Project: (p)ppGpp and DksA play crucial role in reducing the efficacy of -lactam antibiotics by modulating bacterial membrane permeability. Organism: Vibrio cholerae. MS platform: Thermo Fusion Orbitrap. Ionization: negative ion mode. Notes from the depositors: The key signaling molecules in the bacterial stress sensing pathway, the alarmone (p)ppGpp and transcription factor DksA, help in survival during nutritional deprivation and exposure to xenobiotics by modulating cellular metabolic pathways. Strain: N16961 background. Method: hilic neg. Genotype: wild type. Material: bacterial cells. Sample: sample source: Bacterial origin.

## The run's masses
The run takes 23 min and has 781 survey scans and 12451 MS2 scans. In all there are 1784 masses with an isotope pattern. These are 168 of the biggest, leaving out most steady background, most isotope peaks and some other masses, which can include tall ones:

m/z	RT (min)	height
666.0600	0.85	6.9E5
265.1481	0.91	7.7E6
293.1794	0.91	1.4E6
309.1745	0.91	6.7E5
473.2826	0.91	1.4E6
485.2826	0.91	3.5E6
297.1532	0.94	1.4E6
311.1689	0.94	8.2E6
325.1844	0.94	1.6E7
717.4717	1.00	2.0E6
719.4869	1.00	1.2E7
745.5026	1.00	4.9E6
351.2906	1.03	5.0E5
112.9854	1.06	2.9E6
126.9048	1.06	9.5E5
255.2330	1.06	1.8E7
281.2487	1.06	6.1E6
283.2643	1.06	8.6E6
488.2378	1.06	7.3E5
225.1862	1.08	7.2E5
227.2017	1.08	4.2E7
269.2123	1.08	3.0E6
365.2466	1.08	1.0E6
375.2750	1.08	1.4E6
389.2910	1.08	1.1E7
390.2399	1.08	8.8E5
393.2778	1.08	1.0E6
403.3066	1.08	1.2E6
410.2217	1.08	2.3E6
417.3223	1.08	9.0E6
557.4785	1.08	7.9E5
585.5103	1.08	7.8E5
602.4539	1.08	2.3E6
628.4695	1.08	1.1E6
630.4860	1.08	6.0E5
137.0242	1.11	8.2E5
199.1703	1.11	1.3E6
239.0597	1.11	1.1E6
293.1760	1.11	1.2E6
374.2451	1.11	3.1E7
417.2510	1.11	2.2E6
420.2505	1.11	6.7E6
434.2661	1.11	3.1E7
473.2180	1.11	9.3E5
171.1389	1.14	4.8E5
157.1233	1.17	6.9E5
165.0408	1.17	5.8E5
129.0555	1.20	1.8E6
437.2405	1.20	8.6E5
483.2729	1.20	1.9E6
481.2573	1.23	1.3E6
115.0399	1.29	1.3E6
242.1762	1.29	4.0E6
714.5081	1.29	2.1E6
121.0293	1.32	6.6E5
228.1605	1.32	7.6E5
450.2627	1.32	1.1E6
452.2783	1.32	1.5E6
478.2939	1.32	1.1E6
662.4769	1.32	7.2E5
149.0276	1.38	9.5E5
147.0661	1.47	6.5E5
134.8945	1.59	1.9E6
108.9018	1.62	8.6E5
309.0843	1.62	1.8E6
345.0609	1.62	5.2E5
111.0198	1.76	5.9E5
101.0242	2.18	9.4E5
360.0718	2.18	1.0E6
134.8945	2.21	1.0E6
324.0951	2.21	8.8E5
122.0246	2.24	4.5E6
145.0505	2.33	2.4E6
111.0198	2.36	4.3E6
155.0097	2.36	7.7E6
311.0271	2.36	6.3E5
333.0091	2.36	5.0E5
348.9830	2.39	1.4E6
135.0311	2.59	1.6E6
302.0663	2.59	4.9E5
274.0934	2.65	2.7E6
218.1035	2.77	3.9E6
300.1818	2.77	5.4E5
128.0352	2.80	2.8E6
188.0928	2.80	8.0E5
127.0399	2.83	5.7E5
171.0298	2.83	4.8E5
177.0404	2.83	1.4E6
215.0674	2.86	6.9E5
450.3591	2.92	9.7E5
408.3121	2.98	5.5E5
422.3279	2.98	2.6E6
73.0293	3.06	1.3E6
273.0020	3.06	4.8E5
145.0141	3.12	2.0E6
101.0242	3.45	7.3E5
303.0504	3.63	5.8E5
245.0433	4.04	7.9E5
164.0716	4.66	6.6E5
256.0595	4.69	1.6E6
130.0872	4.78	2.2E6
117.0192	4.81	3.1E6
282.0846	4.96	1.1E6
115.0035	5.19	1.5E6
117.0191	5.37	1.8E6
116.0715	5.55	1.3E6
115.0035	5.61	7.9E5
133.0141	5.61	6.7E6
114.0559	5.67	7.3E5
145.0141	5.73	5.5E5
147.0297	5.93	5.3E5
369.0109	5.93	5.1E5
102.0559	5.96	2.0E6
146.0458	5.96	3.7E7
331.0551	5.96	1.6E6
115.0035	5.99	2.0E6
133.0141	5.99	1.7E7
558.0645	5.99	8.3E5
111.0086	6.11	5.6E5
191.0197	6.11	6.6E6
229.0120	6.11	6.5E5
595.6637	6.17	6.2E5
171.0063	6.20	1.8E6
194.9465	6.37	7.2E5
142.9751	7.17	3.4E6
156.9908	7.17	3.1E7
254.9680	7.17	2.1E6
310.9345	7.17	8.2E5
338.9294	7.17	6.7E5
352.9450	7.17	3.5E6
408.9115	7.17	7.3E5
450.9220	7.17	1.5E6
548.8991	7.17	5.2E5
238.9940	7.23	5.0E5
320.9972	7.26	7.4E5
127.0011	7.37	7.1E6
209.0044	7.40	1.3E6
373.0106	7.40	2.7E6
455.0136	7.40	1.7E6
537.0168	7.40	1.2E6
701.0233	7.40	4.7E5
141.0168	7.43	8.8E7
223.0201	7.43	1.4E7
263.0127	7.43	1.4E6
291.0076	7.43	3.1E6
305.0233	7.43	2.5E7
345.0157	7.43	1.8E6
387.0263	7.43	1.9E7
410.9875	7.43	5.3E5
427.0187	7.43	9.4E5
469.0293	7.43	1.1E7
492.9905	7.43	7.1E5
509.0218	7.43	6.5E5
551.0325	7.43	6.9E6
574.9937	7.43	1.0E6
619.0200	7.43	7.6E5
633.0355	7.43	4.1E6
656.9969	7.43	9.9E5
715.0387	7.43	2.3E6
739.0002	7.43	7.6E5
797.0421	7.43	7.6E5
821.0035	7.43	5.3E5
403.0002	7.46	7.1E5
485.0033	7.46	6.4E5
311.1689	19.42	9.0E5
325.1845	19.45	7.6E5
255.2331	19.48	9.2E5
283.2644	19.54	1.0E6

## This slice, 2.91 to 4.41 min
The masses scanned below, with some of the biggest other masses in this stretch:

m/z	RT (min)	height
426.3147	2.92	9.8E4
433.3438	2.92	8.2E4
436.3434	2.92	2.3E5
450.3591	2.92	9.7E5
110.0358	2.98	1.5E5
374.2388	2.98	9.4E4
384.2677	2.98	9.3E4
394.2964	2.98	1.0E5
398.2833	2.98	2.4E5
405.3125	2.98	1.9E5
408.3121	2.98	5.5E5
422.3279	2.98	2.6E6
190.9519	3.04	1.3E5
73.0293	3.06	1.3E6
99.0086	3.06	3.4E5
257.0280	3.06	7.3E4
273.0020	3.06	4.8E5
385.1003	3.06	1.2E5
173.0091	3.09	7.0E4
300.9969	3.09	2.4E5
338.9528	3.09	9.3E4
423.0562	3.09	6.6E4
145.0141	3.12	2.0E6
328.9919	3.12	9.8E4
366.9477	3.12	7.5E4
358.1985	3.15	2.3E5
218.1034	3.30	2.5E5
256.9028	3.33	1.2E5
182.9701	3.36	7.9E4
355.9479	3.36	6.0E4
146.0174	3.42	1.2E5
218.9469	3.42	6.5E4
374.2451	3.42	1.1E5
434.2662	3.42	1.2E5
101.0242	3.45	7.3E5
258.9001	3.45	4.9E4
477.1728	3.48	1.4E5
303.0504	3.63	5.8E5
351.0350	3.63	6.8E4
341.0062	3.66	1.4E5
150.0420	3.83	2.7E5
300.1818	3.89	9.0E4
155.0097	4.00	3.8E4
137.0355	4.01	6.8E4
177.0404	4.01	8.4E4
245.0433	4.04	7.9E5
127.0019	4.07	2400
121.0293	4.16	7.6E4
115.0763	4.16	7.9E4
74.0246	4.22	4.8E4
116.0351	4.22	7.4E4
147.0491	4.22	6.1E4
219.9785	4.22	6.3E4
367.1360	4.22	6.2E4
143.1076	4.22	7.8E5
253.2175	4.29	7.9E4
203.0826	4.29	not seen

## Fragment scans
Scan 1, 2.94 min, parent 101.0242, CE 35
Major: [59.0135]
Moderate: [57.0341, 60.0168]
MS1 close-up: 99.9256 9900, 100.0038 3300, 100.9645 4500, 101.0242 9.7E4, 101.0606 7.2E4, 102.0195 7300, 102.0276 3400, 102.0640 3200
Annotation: Composition C4H5O3-; not identified further. Confidence 1.00.
Assigned peaks:
- m/z 57.0341 C3H5O- (loss of CO2)
- m/z 59.0135 C2H3O2- (loss of C2H2O)

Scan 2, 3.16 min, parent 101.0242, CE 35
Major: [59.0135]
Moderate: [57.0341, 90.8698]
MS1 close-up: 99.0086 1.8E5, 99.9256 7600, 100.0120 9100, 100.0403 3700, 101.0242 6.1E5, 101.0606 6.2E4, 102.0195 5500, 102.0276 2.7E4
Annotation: Composition C4H5O3-; not identified further. Confidence 0.94.
Assigned peaks:
- m/z 57.0341 C3H5O- (loss of CO2)
- m/z 59.0135 C2H3O2- (loss of C2H2O)

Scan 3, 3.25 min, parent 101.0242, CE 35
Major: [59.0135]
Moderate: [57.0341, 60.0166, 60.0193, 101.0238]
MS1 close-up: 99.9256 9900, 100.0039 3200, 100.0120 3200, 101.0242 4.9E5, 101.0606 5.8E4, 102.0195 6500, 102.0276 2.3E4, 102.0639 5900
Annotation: Composition C4H5O3-; not identified further. Confidence 1.00.
Assigned peaks:
- m/z 57.0341 C3H5O- (loss of CO2)
- m/z 59.0135 C2H3O2- (loss of C2H2O)
- m/z 101.0238 C4H5O3- (precursor)

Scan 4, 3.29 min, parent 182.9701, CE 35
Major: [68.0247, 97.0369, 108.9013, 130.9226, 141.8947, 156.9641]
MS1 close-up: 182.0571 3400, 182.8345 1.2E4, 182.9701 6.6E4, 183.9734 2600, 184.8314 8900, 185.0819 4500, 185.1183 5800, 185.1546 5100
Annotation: Reads as inorganic or metal-containing ion. Confidence 0.65.

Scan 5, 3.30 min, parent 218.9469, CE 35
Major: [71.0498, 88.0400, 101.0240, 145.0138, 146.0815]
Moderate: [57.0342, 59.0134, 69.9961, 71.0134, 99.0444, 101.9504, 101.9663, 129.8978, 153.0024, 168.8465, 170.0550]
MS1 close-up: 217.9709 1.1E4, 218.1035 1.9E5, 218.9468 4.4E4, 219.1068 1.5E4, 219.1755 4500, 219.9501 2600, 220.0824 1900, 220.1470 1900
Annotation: Not annotated.

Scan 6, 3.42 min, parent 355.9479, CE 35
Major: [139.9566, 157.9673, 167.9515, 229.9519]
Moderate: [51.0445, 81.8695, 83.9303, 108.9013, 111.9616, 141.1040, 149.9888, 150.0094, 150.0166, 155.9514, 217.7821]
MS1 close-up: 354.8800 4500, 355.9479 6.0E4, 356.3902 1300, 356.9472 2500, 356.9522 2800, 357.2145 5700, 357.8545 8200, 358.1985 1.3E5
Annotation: Reads as inorganic or metal-containing ion. Confidence 0.80.

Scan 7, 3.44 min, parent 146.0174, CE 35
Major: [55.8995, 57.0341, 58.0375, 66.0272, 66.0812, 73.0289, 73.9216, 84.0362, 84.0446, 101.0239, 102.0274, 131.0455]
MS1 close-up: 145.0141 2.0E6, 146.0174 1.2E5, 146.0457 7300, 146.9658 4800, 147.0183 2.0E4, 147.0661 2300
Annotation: Tentative composition C5H5O5-. What was isolated is the M+1 isotope of that ion.

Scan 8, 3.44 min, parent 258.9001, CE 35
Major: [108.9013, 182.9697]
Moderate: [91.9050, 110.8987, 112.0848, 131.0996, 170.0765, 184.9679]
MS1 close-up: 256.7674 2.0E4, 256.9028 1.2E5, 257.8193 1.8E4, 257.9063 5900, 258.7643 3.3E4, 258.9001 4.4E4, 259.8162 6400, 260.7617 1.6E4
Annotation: Reads as inorganic or metal-containing ion. Confidence 0.80.

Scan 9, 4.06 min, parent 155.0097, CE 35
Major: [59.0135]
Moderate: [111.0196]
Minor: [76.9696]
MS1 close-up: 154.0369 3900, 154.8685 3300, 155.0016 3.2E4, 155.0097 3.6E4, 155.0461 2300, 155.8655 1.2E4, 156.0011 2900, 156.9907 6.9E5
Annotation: C5H3N2O4-; most likely C5H4N2O4 as [M-H]-. No structure assigned. Confidence 0.89. The spectrum may be mixed.
Assigned peaks:
- m/z 59.0135 C2H3O2- (loss of C3N2O2)
- m/z 111.0196 C4H3N2O2- (loss of CO2)
Chance of each structure for C5H4N2O4 [M-H]-:
- Orotic acid, O=C(O)c1cc(O)nc(O)n1: 15%
- something else: 85%

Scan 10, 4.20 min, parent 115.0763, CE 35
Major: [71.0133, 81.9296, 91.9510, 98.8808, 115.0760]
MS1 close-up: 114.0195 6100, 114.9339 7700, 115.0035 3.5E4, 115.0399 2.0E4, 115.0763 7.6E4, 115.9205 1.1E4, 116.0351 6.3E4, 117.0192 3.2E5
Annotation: Tentative composition C6H11O2-. A better scan would help confirm this. Confidence 0.88.
Assigned peaks:
- m/z 71.0133 C3H3O2- (loss of C3H8)
- m/z 115.0760 C6H11O2- (precursor)
Chance of each structure for C6H12O2 [M-H]-:
- 4-Methylvaleric acid, CC(C)CCC(=O)O: 21%
- 2,2-dimethylbutyric acid, CCC(C)(C)C(=O)O: 8%
- 2-Methylvaleric Acid, CCCC(C)C(=O)O: 8%
- hex-1-ene-2,3-diol, C=C(O)C(O)CCC: 4%
- something else: 59%

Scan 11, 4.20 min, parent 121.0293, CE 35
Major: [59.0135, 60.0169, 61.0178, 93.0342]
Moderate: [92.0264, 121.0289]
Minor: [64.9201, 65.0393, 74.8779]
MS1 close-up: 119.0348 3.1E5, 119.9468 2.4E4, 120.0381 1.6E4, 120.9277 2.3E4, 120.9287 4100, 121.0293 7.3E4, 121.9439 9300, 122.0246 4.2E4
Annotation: C7H5O2-; most likely C7H6O2 as [M-H]-. No structure assigned.

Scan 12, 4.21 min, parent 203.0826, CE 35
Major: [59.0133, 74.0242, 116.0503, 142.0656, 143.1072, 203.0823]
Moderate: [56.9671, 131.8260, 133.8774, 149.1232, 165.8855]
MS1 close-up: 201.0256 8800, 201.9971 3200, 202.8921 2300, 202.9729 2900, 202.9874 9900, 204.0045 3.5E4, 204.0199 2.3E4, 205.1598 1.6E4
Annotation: Tentatively Tryptophan, NC(Cc1c[nH]c2ccccc12)C(=O)O (C11H12N2O2, [M-H]-). Confidence 0.54.
Assigned peaks:
- m/z 59.0133 C2H3O2-
- m/z 74.0242 C2H4NO2-
- m/z 116.0503 C8H6N- (loss of C3H5NO2)
- m/z 142.0656 C10H8N- (loss of CH3NO2)
- m/z 203.0823 C11H11N2O2- (precursor)
Chance of each structure for C11H12N2O2 [M-H]-:
- Tryptophan, NC(Cc1c[nH]c2ccccc12)C(=O)O: 54%
- something else: 46%

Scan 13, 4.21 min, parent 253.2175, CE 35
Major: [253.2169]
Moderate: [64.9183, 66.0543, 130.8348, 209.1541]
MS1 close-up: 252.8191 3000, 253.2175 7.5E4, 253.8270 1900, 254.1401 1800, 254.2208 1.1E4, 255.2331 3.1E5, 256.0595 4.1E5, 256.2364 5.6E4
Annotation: Tentative composition C16H29O2-.

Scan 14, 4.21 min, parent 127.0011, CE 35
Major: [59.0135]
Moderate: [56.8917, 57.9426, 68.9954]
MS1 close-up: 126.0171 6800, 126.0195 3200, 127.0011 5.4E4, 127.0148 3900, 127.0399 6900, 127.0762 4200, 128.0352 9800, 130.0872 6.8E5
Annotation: Tentative composition C3H2F3O2-. A better scan would help confirm this. Much of the strong signal is not assigned to this ion.

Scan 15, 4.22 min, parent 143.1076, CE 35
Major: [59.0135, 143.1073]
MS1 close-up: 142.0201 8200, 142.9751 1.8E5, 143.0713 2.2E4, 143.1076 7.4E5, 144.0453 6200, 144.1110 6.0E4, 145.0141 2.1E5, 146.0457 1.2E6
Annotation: C8H15O2-; most likely C8H16O2 as [M-H]-. No structure assigned. Confidence 0.75.
Assigned peaks:
- m/z 59.0135 C2H3O2- (loss of C6H12)
- m/z 143.1073 C8H15O2- (precursor)
Chance of each structure for C8H16O2 [M-H]-:
- Hexyl acetate, CCCCCCOC(C)=O: 25%
- something else: 75%

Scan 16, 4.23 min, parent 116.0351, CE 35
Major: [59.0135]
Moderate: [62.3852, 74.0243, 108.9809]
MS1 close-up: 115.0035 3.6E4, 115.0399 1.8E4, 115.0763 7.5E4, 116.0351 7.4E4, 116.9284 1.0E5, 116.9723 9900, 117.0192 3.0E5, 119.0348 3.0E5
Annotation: C4H6NO3-; most likely C4H7NO3 as [M-H]-. No structure assigned. Confidence 0.71.
Assigned peaks:
- m/z 59.0135 C2H3O2- (loss of C2H3NO)
- m/z 74.0243 C2H4NO2- (loss of C2H2O)

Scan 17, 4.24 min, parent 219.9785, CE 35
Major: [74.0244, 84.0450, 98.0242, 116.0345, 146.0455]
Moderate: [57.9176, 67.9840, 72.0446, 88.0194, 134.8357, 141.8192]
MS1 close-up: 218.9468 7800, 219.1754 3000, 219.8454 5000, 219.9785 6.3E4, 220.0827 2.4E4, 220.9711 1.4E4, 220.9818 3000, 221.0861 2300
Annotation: No confident match or formula.

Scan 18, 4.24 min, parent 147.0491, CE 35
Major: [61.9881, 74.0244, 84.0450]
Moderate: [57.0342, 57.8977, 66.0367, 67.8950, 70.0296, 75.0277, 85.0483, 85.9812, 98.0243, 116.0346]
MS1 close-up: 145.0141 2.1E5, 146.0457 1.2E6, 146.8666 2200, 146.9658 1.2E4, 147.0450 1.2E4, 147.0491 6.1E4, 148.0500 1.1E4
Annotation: Tentative composition C5H8NO4-. Confidence 0.89. Likely class: Carboxylic acids and derivatives. What was isolated is the M+1 isotope of that ion.

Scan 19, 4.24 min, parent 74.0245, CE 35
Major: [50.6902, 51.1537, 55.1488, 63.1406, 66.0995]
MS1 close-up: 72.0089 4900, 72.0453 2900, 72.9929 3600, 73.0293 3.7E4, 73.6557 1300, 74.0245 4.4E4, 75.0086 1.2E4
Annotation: Comes out with scan 16, whose fragments include this mass, so it may be a piece broken off in the ion source. Without that clue: Composition C2H4NO2-; not identified further. May be an in-source fragment. Much of the strong signal is not assigned to this ion.

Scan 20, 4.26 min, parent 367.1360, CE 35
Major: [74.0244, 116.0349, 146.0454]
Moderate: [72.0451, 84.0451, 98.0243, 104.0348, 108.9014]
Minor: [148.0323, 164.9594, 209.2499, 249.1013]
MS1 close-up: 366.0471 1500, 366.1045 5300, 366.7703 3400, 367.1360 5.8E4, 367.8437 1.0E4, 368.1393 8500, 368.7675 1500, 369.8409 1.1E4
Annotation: No confident match or formula.

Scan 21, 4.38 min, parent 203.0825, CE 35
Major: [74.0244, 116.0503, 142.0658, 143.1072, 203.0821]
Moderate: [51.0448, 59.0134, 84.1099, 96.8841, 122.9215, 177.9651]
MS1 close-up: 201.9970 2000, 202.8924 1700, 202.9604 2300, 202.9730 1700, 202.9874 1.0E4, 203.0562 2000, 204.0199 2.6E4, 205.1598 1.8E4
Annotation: Tentatively Tryptophan, NC(Cc1c[nH]c2ccccc12)C(=O)O (C11H12N2O2, [M-H]-). Confidence 0.55. Likely class: Indoles and derivatives.
Assigned peaks:
- m/z 59.0134 C2H3O2-
- m/z 74.0244 C2H4NO2-
- m/z 116.0503 C8H6N- (loss of C3H5NO2)
- m/z 142.0658 C10H8N- (loss of CH3NO2)
- m/z 203.0821 C11H11N2O2- (precursor)
Chance of each structure for C11H12N2O2 [M-H]-:
- Tryptophan, NC(Cc1c[nH]c2ccccc12)C(=O)O: 55%
- something else: 45%

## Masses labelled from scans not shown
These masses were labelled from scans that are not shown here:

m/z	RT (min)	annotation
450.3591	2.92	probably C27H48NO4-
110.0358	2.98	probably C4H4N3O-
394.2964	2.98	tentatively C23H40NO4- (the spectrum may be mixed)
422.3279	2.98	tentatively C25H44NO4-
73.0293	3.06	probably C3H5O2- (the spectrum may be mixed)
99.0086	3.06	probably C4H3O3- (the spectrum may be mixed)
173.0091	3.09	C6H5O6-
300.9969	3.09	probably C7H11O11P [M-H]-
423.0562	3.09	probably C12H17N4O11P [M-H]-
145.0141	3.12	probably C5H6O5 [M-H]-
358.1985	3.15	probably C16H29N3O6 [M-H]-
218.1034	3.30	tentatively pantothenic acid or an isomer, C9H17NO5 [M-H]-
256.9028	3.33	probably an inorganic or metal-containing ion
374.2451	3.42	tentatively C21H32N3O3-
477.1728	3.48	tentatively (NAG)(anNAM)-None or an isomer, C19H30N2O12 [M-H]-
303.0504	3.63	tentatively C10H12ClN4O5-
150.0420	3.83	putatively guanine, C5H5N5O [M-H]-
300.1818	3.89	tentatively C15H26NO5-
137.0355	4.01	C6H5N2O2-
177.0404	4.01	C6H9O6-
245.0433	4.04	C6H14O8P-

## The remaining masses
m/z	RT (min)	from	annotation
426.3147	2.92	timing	probably [M+Cl]- of the molecule that gives 450.3591 (C25H45NO2)
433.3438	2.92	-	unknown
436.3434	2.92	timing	probably [M+HCOO]- of the molecule that gives 450.3591 (C25H45NO2)
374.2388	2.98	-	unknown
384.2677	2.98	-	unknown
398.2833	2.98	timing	probably [M+Cl]- of the molecule that gives 422.3279 (tentatively C23H41NO2)
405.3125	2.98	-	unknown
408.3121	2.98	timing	probably [M+HCOO]- of the molecule that gives 422.3279 (tentatively C23H41NO2)
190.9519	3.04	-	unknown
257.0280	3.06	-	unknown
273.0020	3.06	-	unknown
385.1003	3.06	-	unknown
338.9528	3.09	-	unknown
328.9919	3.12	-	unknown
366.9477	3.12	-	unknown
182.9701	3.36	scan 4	probably an inorganic or metal-containing ion
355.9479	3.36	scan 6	probably an inorganic or metal-containing ion
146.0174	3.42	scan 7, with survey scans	probably an isotope peak of 145.0141
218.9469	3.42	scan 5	unknown
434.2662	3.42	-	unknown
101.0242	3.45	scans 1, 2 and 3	C4H5O3-
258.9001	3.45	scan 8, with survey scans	probably an isotope peak of 256.9028
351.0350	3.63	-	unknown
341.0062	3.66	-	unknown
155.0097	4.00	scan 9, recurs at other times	probably C5H4N2O4 [M-H]- (the spectrum may be mixed) (perhaps background, or a peak's tail)
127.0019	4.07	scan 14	tentatively C3H2F3O2- (the spectrum may be mixed)
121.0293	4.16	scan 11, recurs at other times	probably C7H6O2 [M-H]- (perhaps background, or a peak's tail)
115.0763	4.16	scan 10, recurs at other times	tentatively C6H11O2- (perhaps background, or a peak's tail)
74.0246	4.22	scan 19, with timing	C2H4NO2-, probably an in-source fragment of the molecule that gives 116.0351 (C4H7NO3)
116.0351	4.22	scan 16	probably C4H7NO3 [M-H]-
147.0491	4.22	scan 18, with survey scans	probably an isotope peak of 146.0457
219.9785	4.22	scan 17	unknown
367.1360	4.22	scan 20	unknown
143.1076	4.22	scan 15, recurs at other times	probably C8H16O2 [M-H]- (perhaps background, or a peak's tail)
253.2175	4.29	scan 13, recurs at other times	tentatively C16H29O2- (perhaps background, or a peak's tail)
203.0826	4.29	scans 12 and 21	tentatively Tryptophan, C11H12N2O2 [M-H]- (not in the survey scan, so doubtful)

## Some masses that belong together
- At 2.92 min, 3 masses probably come from one molecule, C25H45NO2: 450.3591 [M+CH3COO]-, 436.3434 [M+HCOO]- and 426.3147 [M+Cl]-.
- At 2.98 min, 3 masses probably come from one molecule, C23H41NO2: 422.3279 [M+CH3COO]-, 408.3121 [M+HCOO]- and 398.2833 [M+Cl]-.
- At 4.22 min, 2 masses probably come from one molecule, C4H7NO3: 116.0351 [M-H]- and 74.0246 fragment.